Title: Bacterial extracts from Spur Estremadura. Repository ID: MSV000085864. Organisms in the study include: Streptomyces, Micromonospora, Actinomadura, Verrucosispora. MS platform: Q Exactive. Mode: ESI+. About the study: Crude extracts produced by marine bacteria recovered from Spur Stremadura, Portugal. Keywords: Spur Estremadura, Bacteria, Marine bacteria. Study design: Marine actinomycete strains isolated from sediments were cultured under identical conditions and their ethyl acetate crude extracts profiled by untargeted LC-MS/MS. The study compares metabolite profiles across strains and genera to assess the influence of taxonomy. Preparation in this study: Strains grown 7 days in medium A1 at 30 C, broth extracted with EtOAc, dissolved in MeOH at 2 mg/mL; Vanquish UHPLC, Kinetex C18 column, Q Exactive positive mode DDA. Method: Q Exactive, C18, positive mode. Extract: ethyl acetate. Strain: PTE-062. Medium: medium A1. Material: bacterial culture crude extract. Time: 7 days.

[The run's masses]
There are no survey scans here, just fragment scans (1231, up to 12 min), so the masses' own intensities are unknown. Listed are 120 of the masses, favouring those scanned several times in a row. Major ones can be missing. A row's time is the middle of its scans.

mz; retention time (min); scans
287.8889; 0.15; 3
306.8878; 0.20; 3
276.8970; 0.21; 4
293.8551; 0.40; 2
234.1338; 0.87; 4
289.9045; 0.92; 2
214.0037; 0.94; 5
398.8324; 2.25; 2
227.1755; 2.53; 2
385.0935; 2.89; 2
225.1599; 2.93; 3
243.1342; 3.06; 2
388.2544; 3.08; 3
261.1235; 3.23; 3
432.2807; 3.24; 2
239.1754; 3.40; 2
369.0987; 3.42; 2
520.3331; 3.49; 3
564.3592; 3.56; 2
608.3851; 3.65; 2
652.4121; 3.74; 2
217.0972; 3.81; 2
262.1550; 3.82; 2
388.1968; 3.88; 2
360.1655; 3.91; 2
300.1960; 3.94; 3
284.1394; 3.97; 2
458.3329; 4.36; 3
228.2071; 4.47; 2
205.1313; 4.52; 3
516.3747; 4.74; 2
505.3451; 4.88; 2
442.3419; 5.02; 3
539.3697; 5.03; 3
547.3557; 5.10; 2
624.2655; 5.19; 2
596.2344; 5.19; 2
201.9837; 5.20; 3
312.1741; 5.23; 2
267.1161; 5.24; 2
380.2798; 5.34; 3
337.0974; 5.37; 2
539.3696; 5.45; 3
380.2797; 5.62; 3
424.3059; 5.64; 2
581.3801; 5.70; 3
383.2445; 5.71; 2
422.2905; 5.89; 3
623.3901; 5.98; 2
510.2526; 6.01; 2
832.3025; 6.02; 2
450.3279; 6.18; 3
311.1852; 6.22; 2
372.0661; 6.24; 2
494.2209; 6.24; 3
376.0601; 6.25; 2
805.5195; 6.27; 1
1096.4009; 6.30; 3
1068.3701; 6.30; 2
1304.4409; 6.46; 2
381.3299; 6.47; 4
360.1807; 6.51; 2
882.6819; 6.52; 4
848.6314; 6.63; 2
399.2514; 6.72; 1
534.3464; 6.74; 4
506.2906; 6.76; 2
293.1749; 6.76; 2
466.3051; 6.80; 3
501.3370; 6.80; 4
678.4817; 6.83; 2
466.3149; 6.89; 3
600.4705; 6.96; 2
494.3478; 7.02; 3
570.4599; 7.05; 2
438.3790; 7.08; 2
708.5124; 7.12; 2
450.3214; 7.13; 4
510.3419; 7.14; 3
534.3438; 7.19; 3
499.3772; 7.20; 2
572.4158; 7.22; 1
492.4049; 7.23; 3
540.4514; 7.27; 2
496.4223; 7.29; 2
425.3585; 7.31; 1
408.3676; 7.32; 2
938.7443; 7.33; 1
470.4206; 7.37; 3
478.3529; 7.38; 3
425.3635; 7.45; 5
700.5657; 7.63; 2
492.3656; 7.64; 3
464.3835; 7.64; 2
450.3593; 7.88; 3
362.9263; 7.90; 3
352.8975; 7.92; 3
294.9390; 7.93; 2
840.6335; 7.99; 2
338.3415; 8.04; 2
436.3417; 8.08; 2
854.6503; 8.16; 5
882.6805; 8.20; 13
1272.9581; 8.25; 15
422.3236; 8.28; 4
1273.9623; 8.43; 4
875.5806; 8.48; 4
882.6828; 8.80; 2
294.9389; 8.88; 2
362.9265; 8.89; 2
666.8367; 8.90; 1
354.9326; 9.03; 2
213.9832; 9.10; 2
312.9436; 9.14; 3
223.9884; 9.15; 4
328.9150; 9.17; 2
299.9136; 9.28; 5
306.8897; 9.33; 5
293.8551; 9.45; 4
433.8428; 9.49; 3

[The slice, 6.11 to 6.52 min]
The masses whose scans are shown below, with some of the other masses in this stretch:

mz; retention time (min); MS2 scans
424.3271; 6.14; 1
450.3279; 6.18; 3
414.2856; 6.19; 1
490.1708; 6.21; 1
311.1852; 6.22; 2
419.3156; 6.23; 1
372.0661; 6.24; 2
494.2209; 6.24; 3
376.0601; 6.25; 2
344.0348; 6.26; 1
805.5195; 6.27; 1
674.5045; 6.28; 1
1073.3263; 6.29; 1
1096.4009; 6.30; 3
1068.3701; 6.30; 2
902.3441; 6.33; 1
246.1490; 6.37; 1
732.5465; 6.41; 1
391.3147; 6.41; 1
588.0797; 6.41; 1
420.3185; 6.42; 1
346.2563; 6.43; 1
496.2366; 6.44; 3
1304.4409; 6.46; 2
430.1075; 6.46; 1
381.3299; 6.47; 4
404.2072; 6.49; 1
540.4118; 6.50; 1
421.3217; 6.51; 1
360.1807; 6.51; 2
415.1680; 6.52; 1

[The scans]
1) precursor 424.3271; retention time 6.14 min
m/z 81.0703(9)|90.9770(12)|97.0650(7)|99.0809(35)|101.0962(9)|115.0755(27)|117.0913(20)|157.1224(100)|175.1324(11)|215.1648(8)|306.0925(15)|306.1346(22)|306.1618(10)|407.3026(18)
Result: Tentatively C=CCOCC(C)OCC(C)OCC(C)OCC(C)OCC(C)OCC(C)O (C21H42O7, [M+NH4]+). Class: Organooxygen compounds.
Peaks: 407.3026 C21H43O7+ (NH3 lost); 215.1648 C12H23O3+; 175.1324 C9H19O3+; 157.1224 C9H17O2+; 117.0913 C6H13O2+; 115.0755 C6H11O2+; 101.0962 C6H13O+; 99.0809 C6H11O+; 97.0650 C6H9O+; 81.0703 C6H9+
Chance of each structure for C21H42O7 [M+NH4]+: C=CCOCC(C)OCC(C)OCC(C)OCC(C)OCC(C)OCC(C)O, p=61%; other, p=39%

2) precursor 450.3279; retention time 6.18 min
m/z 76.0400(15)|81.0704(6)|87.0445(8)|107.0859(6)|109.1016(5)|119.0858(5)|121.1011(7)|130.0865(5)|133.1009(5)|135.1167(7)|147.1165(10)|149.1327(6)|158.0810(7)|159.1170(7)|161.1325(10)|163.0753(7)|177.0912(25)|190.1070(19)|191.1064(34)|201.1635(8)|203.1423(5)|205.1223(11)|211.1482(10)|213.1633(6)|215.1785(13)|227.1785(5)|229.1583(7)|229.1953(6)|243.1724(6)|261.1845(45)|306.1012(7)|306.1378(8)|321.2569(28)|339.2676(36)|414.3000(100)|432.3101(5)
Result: By mass alone: 161.1325 C12H17+, 159.1170 C12H15+, 149.1327 C11H17+, 147.1165 C11H15+, 135.1167 C10H15+, 121.1011 C9H13+, 119.0858 C9H11+, 107.0859 C8H11+, 87.0445 C4H7O2+, 81.0704 C6H9+, 76.0400 C2H6NO2+. Formula: undetermined. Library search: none.

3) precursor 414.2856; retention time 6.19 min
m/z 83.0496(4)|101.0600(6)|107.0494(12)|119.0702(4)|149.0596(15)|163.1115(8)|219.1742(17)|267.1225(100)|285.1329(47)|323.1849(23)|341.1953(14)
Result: Composition C22H40NO6+; not identified further. Much of the strong signal is not assigned to this ion.

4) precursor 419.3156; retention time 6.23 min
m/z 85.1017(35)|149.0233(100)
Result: C26H43O4+; most likely C26H42O4 as [M+H]+. No structure assigned.
Peaks: 149.0233 C8H5O3+; 85.1017 C6H13+

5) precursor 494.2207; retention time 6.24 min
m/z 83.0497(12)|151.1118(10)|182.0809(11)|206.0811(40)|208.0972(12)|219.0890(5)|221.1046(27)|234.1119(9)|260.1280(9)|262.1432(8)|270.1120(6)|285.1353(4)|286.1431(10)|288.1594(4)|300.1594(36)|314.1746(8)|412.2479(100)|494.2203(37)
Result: Tentative composition C25H36NO7S+. This ion alone may not settle the call.
Peaks: 494.2203 C25H36NO7S+ precursor; 412.2479 C25H34NO4+ (H2O3S lost); 314.1746 C19H24NO3+ (C6H12O4S lost); 300.1594 C18H22NO3+ (C7H14O4S lost); 288.1594 C17H22NO3+; 286.1431 C17H20NO3+; 270.1120 C16H16NO3+; 262.1432 C15H20NO3+; 260.1280 C15H18NO3+; 234.1119 C13H16NO3+; 221.1046 C12H15NO3+•; 208.0972 C11H14NO3+; 206.0811 C11H12NO3+; 182.0809 C9H12NO3+; 151.1118 C10H15O+; 83.0497 C5H7O+

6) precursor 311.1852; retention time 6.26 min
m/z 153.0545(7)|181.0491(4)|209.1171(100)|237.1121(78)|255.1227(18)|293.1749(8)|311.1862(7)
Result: C17H27O5+; most likely C17H26O5 as [M+H]+. No structure assigned.
Peaks: 311.1862 C17H27O5+ precursor; 293.1749 C17H25O4+ (H2O lost); 255.1227 C13H19O5+ (C4H8 lost); 237.1121 C13H17O4+ (C4H10O lost); 209.1171 C12H17O3+ (C5H10O2 lost); 181.0491 C9H9O4+ (C8H18O lost); 153.0545 C8H9O3+ (C9H18O2 lost)

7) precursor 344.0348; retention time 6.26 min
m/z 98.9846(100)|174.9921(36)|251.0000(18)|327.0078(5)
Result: C9H22Cl3NO4P+; most likely C9H18Cl3O4P as [M+NH4]+. No structure assigned.

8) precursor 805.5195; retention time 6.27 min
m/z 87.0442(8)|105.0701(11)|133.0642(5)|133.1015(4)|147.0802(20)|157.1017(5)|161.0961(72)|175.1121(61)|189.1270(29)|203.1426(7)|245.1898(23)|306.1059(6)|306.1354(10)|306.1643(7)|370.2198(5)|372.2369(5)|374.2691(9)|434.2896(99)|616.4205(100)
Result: Tentative composition C44H73N2O11+. This ion alone may not settle the call.
Peaks: 616.4205 C36H58NO7+ (C8H15NO4 lost); 434.2896 C25H40NO5+; 374.2691 C23H36NO3+; 372.2369 C19H34NO6+; 306.1354 C16H20NO5+; 245.1898 C17H25O+; 203.1426 C14H19O+; 189.1270 C13H17O+; 175.1121 C12H15O+; 161.0961 C11H13O+; 157.1017 C12H13+; 147.0802 C10H11O+; 133.1015 C10H13+; 133.0642 C9H9O+; 105.0701 C8H9+; 87.0442 C4H7O2+

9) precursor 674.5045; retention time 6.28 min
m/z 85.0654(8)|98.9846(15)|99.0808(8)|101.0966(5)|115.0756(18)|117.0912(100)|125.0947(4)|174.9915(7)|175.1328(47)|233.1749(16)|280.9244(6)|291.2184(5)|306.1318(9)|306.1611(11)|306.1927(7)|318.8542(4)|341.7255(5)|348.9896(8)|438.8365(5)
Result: Tentatively PPG (11), CC(O)COC(C)COC(C)COC(C)COC(C)COC(C)COC(C)COC(C)COC(C)COC(C)COC(C)CO (C33H68O12, [M+NH4]+).
Peaks: 306.1927 C14H28NO6+; 291.2184 C15H31O5+; 233.1749 C12H25O4+; 175.1328 C9H19O3+; 117.0912 C6H13O2+; 115.0756 C6H11O2+; 101.0966 C6H13O+; 99.0808 C6H11O+; 85.0654 C5H9O+
Chance of each structure for C33H68O12 [M+NH4]+: PPG (11), CC(O)COC(C)COC(C)COC(C)COC(C)COC(C)COC(C)COC(C)COC(C)COC(C)COC(C)CO, p=68%; other, p=32%

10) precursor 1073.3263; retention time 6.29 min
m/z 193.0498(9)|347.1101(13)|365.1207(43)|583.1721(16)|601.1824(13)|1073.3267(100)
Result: Tentatively Cochphthester G, O=C(OCCOCCO)c1ccccc1C(=O)OCCOCCOC(=O)c1ccccc1C(=O)OCCOCCOC(=O)c1ccccc1C(=O)OCCOCCOC(=O)c1ccccc1C(=O)OCCOCCO (C52H58O23, [M+Na]+). This scan alone may not settle the call.
Peaks: 1073.3267 C52H58NaO23+ precursor; 365.1207 C16H22NaO8+; 347.1101 C16H20NaO7+; 193.0498 C10H9O4+
Chance of each structure for C52H58O23 [M+Na]+: Cochphthester G, O=C(OCCOCCO)c1ccccc1C(=O)OCCOCCOC(=O)c1ccccc1C(=O)OCCOCCOC(=O)c1ccccc1C(=O)OCCOCCOC(=O)c1ccccc1C(=O)OCCOCCO, p=69%; other, p=31%

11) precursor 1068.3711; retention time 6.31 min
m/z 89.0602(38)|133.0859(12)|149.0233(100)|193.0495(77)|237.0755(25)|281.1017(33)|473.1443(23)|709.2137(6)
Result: Elutes with scan 10, and together they fit one molecule, C52H58O23, as [M+Na]+ there and [M+NH4]+ here. That would make the ion C52H62NO23+.
Peaks: 709.2137 C36H37O15+; 473.1443 C24H25O10+; 281.1017 C14H17O6+; 237.0755 C12H13O5+; 193.0495 C10H9O4+; 149.0233 C8H5O3+; 133.0859 C6H13O3+; 89.0602 C4H9O2+
Chance of each structure for C52H58O23 [M+NH4]+: Cochphthester G, O=C(OCCOCCO)c1ccccc1C(=O)OCCOCCOC(=O)c1ccccc1C(=O)OCCOCCOC(=O)c1ccccc1C(=O)OCCOCCOC(=O)c1ccccc1C(=O)OCCOCCO, p=14%; O=C(OCCO)c1ccccc1C(=O)OCCOCCOC(=O)c1ccccc1C(=O)OCCOCCOC(=O)c1ccccc1C(=O)OCCOCCOC(=O)c1ccccc1C(=O)OCCOCCOCCO (in silico), p=4%; other, p=82%

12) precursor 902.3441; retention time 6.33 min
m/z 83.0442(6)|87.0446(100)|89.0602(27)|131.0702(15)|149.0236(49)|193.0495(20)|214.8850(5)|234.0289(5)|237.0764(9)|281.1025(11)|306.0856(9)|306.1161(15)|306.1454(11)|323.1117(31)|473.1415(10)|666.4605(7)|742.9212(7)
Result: By mass alone: 89.0602 C4H9O2+, 87.0446 C4H7O2+. Often a marker: 89.0602 (polyethylene glycol unit); isomers are possible. Formula: undetermined. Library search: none.

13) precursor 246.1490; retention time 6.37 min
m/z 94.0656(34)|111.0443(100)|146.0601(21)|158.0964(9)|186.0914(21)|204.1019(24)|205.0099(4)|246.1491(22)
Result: C15H20NO2+; most likely C15H19NO2 as [M+H]+. No structure assigned.
Peaks: 246.1491 C15H20NO2+ precursor; 204.1019 C12H14NO2+ (C3H6 lost); 186.0914 C12H12NO+ (C3H8O lost); 158.0964 C11H12N+ (C4H8O2 lost); 146.0601 C9H8NO+ (C6H12O lost); 111.0443 C6H7O2+ (C9H13N lost); 94.0656 C6H8N+ (C9H12O2 lost)

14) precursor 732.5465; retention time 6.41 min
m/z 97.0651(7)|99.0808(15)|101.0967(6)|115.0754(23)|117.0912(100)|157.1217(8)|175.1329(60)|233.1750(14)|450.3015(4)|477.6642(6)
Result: Likely PPG (12), CC(O)COC(C)COC(C)COC(C)COC(C)COC(C)COC(C)COC(C)COC(C)COC(C)COC(C)COC(C)CO (C36H74O13, [M+NH4]+).
Peaks: 233.1750 C12H25O4+; 175.1329 C9H19O3+; 157.1217 C9H17O2+; 117.0912 C6H13O2+; 115.0754 C6H11O2+; 101.0967 C6H13O+; 99.0808 C6H11O+; 97.0651 C6H9O+
Chance of each structure for C36H74O13 [M+NH4]+: PPG (12), CC(O)COC(C)COC(C)COC(C)COC(C)COC(C)COC(C)COC(C)COC(C)COC(C)COC(C)COC(C)CO, p=89%; other, p=11%

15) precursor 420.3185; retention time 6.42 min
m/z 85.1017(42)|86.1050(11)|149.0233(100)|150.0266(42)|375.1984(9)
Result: Tentatively Diisononyl phthalate, CC(C)CCCCCCOC(=O)c1ccccc1C(=O)OCCCCCCC(C)C or a related isomer (C26H42O4, [M+H]+). What was isolated is the M+1 isotope of that ion.

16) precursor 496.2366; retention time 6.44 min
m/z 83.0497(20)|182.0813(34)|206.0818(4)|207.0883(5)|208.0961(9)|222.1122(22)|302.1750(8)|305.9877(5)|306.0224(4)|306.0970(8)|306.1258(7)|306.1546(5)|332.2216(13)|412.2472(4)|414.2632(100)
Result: C25H38NO7S+; most likely C25H37NO7S as [M+H]+. No structure assigned.
Peaks: 414.2632 C25H36NO4+ (H2O3S lost); 412.2472 C25H34NO4+; 332.2216 C20H30NO3+ (C5H8O4S lost); 306.1546 C13H24NO7+ (C12H14S lost); 306.0970 C15H16NO6+ (C10H22OS lost); 302.1750 C18H24NO3+ (C7H14O4S lost); 222.1122 C12H16NO3+; 206.0818 C11H12NO3+; 182.0813 C9H12NO3+; 83.0497 C5H7O+

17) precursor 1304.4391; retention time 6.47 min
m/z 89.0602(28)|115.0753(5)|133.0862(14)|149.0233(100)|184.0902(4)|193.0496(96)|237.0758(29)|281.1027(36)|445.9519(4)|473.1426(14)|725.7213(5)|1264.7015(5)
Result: By mass alone: 133.0862 C6H13O3+, 89.0602 C4H9O2+. Often a marker: 89.0602 (polyethylene glycol unit); isomers are possible. Formula: undetermined. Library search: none.

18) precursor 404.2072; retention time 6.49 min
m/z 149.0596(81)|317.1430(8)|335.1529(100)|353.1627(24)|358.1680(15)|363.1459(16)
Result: Tentative composition C22H30NO6+.
Peaks: 353.1627 C21H23NO4+•; 335.1529 C21H21NO3+•; 149.0596 C9H9O2+

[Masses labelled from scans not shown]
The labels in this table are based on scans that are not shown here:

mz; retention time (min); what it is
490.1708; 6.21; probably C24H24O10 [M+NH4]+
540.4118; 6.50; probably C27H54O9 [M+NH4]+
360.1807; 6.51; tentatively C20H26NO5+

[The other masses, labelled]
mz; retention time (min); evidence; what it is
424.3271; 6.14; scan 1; tentatively C=CCOCC(C)OCC(C)OCC(C)OCC(C)OCC(C)OCC(C)O, C21H42O7 [M+NH4]+, usually a lab contaminant
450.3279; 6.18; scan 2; unlabelled
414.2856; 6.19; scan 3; probably C22H40NO6+ (the spectrum may be mixed)
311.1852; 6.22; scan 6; probably C17H26O5 [M+H]+
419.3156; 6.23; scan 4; probably C26H42O4 [M+H]+
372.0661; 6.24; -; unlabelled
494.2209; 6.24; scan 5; tentatively C25H36NO7S+
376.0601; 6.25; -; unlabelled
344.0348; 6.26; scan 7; probably C9H18Cl3O4P [M+NH4]+
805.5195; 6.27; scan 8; tentatively C44H73N2O11+
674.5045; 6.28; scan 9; tentatively PPG (11), C33H68O12 [M+NH4]+, usually a lab contaminant
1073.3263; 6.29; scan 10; tentatively Cochphthester G, C52H58O23 [M+Na]+
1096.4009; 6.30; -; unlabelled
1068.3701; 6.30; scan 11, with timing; probably [M+NH4]+ of the molecule that gives 1073.3263 (tentatively Cochphthester G)
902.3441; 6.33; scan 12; unlabelled
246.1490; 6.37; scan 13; probably C15H19NO2 [M+H]+
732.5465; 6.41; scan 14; likely PPG (12), C36H74O13 [M+NH4]+, usually a lab contaminant
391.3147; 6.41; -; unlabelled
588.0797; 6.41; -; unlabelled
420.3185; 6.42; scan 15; perhaps an isotope peak of C26H43O4+
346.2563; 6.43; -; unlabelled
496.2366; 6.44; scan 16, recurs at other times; probably C25H37NO7S [M+H]+ (perhaps background, or a peak's tail)
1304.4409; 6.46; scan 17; unlabelled
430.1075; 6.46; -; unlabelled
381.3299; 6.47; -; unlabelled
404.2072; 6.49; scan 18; tentatively C22H30NO6+
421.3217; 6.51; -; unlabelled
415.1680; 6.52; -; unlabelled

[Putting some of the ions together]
- At 6.29 min, 2 masses probably come from one molecule, tentatively Cochphthester G (C52H58O23): 1073.3263 [M+Na]+ and 1068.3701 [M+NH4]+.